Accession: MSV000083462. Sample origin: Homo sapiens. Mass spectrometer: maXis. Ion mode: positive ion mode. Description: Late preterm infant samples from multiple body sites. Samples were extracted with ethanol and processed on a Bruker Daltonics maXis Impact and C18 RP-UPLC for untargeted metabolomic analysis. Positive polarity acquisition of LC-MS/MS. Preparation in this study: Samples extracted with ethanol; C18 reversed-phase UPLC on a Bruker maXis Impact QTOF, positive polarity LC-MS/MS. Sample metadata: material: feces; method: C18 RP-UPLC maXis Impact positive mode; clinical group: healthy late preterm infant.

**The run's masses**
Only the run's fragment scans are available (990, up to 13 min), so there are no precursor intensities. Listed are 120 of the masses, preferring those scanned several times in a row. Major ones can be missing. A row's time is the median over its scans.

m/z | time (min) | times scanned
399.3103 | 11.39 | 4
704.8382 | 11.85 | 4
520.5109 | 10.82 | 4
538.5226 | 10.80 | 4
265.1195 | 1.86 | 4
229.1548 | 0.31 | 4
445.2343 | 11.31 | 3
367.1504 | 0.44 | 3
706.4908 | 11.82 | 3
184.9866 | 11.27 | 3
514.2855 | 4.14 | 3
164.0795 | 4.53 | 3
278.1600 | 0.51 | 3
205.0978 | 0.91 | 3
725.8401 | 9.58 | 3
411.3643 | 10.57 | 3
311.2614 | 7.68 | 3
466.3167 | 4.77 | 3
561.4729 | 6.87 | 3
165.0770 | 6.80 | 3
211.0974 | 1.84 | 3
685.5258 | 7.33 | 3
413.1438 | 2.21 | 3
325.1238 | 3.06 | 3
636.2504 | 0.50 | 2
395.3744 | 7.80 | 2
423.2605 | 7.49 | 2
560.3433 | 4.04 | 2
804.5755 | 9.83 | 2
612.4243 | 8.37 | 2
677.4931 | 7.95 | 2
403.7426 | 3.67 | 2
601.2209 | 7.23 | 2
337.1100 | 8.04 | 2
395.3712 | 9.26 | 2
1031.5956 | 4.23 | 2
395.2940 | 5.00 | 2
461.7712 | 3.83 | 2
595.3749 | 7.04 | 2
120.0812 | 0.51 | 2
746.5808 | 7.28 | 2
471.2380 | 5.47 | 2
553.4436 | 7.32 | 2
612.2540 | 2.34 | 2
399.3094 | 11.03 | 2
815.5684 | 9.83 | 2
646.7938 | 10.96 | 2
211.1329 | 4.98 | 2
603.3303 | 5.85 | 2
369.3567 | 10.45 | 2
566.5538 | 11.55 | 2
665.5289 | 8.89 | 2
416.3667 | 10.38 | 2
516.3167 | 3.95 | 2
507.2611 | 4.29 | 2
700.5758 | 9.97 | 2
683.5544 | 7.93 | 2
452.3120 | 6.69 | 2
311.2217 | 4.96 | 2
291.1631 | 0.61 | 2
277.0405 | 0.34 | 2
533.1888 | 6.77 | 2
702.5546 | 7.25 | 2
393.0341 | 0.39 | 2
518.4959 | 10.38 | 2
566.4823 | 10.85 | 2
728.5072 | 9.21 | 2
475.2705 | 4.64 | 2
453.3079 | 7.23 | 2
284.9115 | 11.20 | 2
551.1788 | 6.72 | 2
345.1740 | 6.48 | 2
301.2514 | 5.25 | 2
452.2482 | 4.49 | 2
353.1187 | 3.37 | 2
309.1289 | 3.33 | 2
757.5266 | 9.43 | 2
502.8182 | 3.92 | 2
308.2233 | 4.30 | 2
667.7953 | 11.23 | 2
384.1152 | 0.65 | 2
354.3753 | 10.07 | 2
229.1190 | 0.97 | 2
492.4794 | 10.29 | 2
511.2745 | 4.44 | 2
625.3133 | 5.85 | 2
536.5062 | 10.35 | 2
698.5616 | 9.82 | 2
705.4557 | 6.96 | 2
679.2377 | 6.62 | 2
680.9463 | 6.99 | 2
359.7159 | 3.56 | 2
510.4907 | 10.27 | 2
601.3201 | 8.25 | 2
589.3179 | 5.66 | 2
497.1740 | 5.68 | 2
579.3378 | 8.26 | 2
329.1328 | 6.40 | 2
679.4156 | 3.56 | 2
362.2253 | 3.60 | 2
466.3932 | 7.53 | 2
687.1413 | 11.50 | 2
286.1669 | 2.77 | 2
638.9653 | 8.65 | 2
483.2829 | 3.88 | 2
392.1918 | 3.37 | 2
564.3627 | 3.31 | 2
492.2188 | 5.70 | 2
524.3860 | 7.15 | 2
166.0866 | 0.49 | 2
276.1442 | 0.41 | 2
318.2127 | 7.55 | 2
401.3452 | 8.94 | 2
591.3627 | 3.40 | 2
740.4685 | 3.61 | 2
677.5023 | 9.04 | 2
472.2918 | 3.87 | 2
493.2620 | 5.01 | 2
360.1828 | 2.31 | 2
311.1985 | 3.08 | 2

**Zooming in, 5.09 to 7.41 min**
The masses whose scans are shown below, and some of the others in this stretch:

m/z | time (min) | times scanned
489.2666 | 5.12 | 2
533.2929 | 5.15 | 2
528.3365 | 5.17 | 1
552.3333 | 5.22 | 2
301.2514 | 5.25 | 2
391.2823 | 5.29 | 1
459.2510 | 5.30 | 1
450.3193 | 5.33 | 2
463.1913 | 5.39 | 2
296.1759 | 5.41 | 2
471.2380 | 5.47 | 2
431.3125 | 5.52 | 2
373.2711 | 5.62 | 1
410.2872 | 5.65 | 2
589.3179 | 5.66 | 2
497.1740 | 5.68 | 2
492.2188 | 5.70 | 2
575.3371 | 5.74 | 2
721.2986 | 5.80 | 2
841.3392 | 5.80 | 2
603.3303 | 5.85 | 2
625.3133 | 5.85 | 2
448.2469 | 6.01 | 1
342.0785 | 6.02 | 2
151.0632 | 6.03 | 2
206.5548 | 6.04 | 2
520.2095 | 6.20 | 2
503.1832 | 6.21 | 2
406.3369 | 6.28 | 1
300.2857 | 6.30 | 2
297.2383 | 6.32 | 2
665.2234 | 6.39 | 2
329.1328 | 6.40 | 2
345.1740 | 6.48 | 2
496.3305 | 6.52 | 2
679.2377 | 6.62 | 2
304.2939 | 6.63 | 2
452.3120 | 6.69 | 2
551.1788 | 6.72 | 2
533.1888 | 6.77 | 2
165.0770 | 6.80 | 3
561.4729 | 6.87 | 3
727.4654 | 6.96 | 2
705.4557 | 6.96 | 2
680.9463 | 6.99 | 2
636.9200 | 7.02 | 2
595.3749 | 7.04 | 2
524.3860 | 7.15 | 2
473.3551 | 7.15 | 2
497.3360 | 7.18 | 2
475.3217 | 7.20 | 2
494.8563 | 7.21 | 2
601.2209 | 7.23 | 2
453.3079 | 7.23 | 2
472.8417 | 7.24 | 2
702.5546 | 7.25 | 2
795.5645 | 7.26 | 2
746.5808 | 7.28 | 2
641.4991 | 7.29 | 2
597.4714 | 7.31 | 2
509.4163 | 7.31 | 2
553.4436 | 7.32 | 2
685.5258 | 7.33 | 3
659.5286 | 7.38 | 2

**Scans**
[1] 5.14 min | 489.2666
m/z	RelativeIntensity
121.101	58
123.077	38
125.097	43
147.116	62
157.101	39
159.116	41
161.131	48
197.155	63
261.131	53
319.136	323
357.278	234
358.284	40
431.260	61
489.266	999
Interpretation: C22H42NaO10+; most likely C22H42O10 as [M+Na]+. No structure assigned. This scan alone may not settle the call. Estimated probability 0.72.

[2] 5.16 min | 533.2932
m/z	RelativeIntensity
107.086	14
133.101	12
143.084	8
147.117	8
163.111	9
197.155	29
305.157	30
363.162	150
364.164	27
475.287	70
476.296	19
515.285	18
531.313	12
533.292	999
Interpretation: Neutral losses: H2O to 515.285. Fragment formulas: 515.285 C24H44NaO10+, 363.162 C14H28NaO9+, 197.155 C12H21O2+, 133.101 C10H13+, 107.086 C8H11+. C24H46NaO11+; most likely C24H46O11 as [M+Na]+. No structure assigned. Estimated probability 0.82. Likely class: Carboxylic acids and derivatives.

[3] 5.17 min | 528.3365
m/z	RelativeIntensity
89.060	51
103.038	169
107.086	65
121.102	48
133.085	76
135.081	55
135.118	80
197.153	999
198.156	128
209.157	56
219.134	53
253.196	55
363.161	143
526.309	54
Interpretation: Appears at about the same time as scan 2, and together they fit one molecule, C24H46O11, as [M+Na]+ there and [M+NH4]+ here. So this ion is probably C24H50NO11+.

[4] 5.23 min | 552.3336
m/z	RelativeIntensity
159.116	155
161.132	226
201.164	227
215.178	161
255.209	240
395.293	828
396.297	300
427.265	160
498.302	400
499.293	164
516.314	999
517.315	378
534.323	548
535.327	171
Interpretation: Neutral losses: H2O to 534.323, 2 H2O to 516.314, 3 H2O to 498.302. Best ion formula, uncertain: C30H50NO6S+. This scan alone may not settle the call. Estimated probability 0.81.

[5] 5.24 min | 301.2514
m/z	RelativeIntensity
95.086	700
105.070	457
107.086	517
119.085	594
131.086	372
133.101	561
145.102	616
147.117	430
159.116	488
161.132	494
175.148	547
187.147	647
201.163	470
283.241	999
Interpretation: Neutral losses: H2O to 283.241. Assigned product ions: 283.241 C21H31+, 187.147 C14H19+, 145.102 C11H13+, 95.086 C7H11+. Best ion formula, uncertain: C21H33O+. Estimated probability 0.66.
Ranked candidates for C21H32O [M+H]+: Allylestrenol, C=CCC1(O)CCC2C3CCC4=CCCCC4C3CCC21C, p=0.09; 5alpha-Pregn-2-en-20-one, CC(=O)C1CCC2C3CCC4CC=CCC4(C)C3CCC12C, p=0.03; something else, p=0.88

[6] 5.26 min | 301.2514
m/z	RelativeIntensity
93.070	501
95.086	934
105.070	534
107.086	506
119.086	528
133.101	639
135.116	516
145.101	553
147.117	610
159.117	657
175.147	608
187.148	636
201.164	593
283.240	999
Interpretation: Neutral losses: H2O to 283.240. Fragments: 187.148 C14H19+, 175.147 C13H19+, 159.117 C12H15+, 147.117 C11H15+, 133.101 C10H13+, 95.086 C7H11+. The ion is C21H33O+. Estimated probability 0.99.

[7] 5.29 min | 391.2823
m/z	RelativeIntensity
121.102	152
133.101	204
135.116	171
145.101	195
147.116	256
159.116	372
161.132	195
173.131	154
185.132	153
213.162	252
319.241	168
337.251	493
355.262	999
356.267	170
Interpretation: Neutral losses: 2 H2O to 355.262, 3 H2O to 337.251. C24H39O4+; most likely C24H38O4 as [M+H]+. No structure assigned. Estimated probability 0.76. Likely class: Steroids and steroid derivatives. This scan alone may not settle the call.
Ranked candidates: CC(CCC(=O)O)C1CCC2C3CC(=O)C4CC(O)CCC4(C)C3CCC12C as [M+H]+, p=0.14; 3beta,7beta-Dihydroxychol-5-en-24-oic Acid, CC(CCC(=O)O)C1CCC2C3C(O)C=C4CC(O)CCC4(C)C3CCC12C as [M+H]+, p=0.06; Muricholic acid, CC(CCC(=O)O)C1CCC2C3C(O)C(O)C4CC(O)CCC4(C)C3CCC12C as [M+H-H2O]+, p=0.04; 12alpha-hydroxy-3-oxo-5beta-cholan-24-oate, CC(CCC(=O)O)C1CCC2C3CCC4CC(=O)CCC4(C)C3CC(O)C12C as [M+H]+, p=0.03; something else, p=0.73

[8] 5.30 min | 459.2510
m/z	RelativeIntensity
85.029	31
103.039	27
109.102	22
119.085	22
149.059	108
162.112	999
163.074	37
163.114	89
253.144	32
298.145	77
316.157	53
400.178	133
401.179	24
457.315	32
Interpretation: Neutral losses: C3H9N to 400.178. Ranked ion formulas (unconfirmed): C25H35N2O6+, score 0.14.

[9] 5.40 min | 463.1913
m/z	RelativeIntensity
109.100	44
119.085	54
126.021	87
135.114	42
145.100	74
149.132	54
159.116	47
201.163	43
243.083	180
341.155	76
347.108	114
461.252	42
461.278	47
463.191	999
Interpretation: Best ion formula, uncertain: C22H32NaO9+. This scan alone may not settle the call. Estimated probability 0.71.

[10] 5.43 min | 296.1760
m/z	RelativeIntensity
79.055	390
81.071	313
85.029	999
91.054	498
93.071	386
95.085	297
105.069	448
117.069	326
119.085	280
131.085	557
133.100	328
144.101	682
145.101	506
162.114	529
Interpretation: Fragments with one fitting formula: 81.071 C6H9+.

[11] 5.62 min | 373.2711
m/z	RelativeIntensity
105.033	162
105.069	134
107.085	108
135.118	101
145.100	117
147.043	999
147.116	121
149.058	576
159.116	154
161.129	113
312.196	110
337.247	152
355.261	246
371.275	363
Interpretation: Neutral losses: H2O to 355.261. Best ion formula, uncertain: C24H37O3+. Possibly formed in the source. Estimated probability 0.72.

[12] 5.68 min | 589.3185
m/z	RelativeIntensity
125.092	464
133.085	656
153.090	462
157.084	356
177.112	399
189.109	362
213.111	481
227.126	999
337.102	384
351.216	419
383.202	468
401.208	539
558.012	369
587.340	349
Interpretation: Best ion formula, uncertain: C29H49O12+.

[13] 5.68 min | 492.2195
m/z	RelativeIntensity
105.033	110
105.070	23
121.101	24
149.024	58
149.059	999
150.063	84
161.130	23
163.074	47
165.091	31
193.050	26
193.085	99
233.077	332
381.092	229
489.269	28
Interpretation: Best ion formula, uncertain: C25H34NO9+. This ion alone may not settle the call.

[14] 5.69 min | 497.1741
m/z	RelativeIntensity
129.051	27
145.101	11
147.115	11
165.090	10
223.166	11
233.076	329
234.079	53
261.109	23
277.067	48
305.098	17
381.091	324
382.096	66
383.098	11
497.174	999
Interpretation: The ion is C25H30NaO9+. This scan alone may not settle the call.

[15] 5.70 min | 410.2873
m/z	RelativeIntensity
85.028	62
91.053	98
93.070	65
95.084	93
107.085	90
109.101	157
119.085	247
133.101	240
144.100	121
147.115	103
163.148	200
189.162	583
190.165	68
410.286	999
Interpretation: No annotation.

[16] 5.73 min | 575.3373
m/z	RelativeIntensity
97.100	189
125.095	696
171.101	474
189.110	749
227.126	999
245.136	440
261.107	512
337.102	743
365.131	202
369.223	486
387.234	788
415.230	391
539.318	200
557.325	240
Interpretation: Neutral losses: H2O to 557.325, 2 H2O to 539.318. Assigned product ions: 539.318 C29H47O9+, 245.136 C19H17+, 171.101 C9H15O3+, 125.095 C8H13O+, 97.100 C7H13+. Best ion formula, uncertain: C29H51O11+. Some main peaks are unassigned, so the spectrum may be mixed.

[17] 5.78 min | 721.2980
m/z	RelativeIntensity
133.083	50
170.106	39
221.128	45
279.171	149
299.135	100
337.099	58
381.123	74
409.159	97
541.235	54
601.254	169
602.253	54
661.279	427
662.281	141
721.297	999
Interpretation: Neutral losses: C2H4O2 to 661.279, C6H12O6 to 541.235.

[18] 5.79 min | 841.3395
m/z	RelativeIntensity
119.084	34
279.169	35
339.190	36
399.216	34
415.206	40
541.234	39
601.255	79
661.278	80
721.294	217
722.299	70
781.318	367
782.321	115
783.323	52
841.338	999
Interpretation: Neutral losses: C2H4O2 to 781.318, C6H12O6 to 661.278.

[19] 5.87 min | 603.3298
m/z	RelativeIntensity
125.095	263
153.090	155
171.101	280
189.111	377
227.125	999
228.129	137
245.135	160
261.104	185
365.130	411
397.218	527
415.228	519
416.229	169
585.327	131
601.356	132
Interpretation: Best ion formula, uncertain: C30H49O12+. The selected precursor is its M+2 isotope peak.

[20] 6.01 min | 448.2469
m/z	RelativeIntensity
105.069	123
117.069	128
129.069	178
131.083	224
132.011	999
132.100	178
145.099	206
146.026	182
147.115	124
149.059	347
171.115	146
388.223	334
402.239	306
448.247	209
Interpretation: Neutral losses: CH2O2 to 402.239, C2H4O2 to 388.223.

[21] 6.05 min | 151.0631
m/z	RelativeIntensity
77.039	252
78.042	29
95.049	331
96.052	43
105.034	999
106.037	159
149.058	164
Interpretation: C6H7N4O+; most likely C6H6N4O as [M+H]+. No structure assigned. This scan alone may not settle the call. Estimated probability 0.81.

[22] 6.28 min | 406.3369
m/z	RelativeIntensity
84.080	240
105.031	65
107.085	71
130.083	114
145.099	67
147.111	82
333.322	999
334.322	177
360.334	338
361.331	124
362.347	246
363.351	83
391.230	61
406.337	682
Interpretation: Neutral losses: CO2 to 362.347, CH2O2 to 360.334. Fragments with one fitting formula: 84.080 C5H10N+. Possible markers: 84.080 (lysine or pipecolate immonium).

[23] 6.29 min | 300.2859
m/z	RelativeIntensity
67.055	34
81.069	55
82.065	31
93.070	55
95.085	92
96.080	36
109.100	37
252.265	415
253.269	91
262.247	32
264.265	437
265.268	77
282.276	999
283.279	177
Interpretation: Neutral losses: H2O to 282.276, 2 H2O to 264.265.

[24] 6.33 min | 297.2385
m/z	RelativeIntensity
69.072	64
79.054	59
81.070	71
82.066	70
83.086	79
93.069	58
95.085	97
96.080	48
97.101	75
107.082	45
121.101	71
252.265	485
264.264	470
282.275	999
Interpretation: Fragments with one fitting formula: 97.101 C7H13+, 83.086 C6H11+, 69.072 C5H9+.

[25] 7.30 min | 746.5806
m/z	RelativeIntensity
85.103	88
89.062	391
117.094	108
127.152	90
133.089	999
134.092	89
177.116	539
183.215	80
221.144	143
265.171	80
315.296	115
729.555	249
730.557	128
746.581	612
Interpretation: Neutral losses: NH3 to 729.555. Fragments with one fitting formula: 85.103 C6H13+.

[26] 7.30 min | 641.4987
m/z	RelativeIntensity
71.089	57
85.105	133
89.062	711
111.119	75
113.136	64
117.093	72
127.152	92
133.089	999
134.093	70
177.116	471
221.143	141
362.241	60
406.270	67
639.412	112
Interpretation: Fragments with one fitting formula: 117.093 C6H13O2+, 111.119 C8H15+.

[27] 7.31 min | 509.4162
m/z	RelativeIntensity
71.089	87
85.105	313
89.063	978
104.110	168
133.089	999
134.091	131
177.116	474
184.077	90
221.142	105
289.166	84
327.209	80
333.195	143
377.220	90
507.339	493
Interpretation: Not annotated.

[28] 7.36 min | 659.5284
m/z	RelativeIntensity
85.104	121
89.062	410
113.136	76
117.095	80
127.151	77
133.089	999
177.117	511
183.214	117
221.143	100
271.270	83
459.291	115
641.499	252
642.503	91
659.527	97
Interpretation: Best ion formula, uncertain: C39H72NaO6+. This spectrum alone may not be enough to confirm it. Some main peaks are unassigned, so the spectrum may be mixed.

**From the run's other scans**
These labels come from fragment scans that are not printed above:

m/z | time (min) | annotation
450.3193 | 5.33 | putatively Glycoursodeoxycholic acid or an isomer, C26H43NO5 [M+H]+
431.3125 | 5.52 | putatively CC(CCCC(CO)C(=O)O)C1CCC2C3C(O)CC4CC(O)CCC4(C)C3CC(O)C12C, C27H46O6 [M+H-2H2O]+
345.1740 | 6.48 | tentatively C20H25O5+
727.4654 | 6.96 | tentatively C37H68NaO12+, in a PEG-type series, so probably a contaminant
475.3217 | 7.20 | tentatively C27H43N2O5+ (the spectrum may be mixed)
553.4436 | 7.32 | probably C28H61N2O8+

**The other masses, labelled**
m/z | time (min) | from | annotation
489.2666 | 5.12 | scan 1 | probably C22H42O10 [M+Na]+
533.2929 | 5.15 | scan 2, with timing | probably [M+Na]+ of the molecule that gives 528.3365 (C24H46O11)
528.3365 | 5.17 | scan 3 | probably C24H46O11 [M+NH4]+
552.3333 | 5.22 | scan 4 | tentatively C30H50NO6S+
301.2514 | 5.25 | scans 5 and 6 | tentatively C21H33O+
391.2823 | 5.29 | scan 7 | probably C24H38O4 [M+H]+
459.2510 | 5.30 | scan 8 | unassigned
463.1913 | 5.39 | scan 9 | tentatively C22H32NaO9+
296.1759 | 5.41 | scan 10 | unassigned
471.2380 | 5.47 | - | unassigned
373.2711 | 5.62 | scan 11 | tentatively C24H37O3+
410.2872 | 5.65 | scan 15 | unassigned
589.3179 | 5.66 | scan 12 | tentatively C29H49O12+
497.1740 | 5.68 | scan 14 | probably C25H30NaO9+
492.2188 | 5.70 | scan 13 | tentatively C25H34NO9+
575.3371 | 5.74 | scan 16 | tentatively C29H51O11+ (the spectrum may be mixed)
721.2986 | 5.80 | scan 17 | unassigned
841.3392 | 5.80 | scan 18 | unassigned
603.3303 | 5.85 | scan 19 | perhaps an isotope peak of C30H49O12+
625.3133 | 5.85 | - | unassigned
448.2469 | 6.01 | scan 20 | unassigned
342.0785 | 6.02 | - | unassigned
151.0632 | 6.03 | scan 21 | probably C6H6N4O [M+H]+
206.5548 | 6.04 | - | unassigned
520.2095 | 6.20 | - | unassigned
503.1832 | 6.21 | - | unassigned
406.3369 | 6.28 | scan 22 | unassigned
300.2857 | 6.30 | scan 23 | unassigned
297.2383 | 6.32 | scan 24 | unassigned
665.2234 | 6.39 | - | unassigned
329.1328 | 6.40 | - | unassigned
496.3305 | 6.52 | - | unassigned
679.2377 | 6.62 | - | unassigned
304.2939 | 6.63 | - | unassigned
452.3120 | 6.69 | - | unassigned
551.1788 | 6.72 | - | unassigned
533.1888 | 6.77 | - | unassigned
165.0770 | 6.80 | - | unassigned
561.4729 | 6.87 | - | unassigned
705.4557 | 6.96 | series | likely an ethoxylated polymer, one of a series with steps of C2H4O
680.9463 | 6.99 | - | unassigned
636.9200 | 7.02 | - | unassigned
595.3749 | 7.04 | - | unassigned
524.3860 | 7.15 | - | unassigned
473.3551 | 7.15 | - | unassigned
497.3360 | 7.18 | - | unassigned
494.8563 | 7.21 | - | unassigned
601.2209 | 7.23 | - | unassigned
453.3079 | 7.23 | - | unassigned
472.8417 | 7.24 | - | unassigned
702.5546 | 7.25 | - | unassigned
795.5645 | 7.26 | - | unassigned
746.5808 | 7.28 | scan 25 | unassigned
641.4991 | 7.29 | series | likely an ethoxylated polymer, one of a series with steps of C2H4O
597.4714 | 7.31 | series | likely an ethoxylated polymer, one of a series with steps of C2H4O
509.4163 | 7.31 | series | likely an ethoxylated polymer, one of a series with steps of C2H4O
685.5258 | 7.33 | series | likely an ethoxylated polymer, one of a series with steps of C2H4O
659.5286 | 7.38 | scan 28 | tentatively C39H72NaO6+ (the spectrum may be mixed)

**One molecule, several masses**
- At 5.17 min, 2 masses probably come from one molecule, C24H46O11: 528.3365 [M+NH4]+ and 533.2929 [M+Na]+.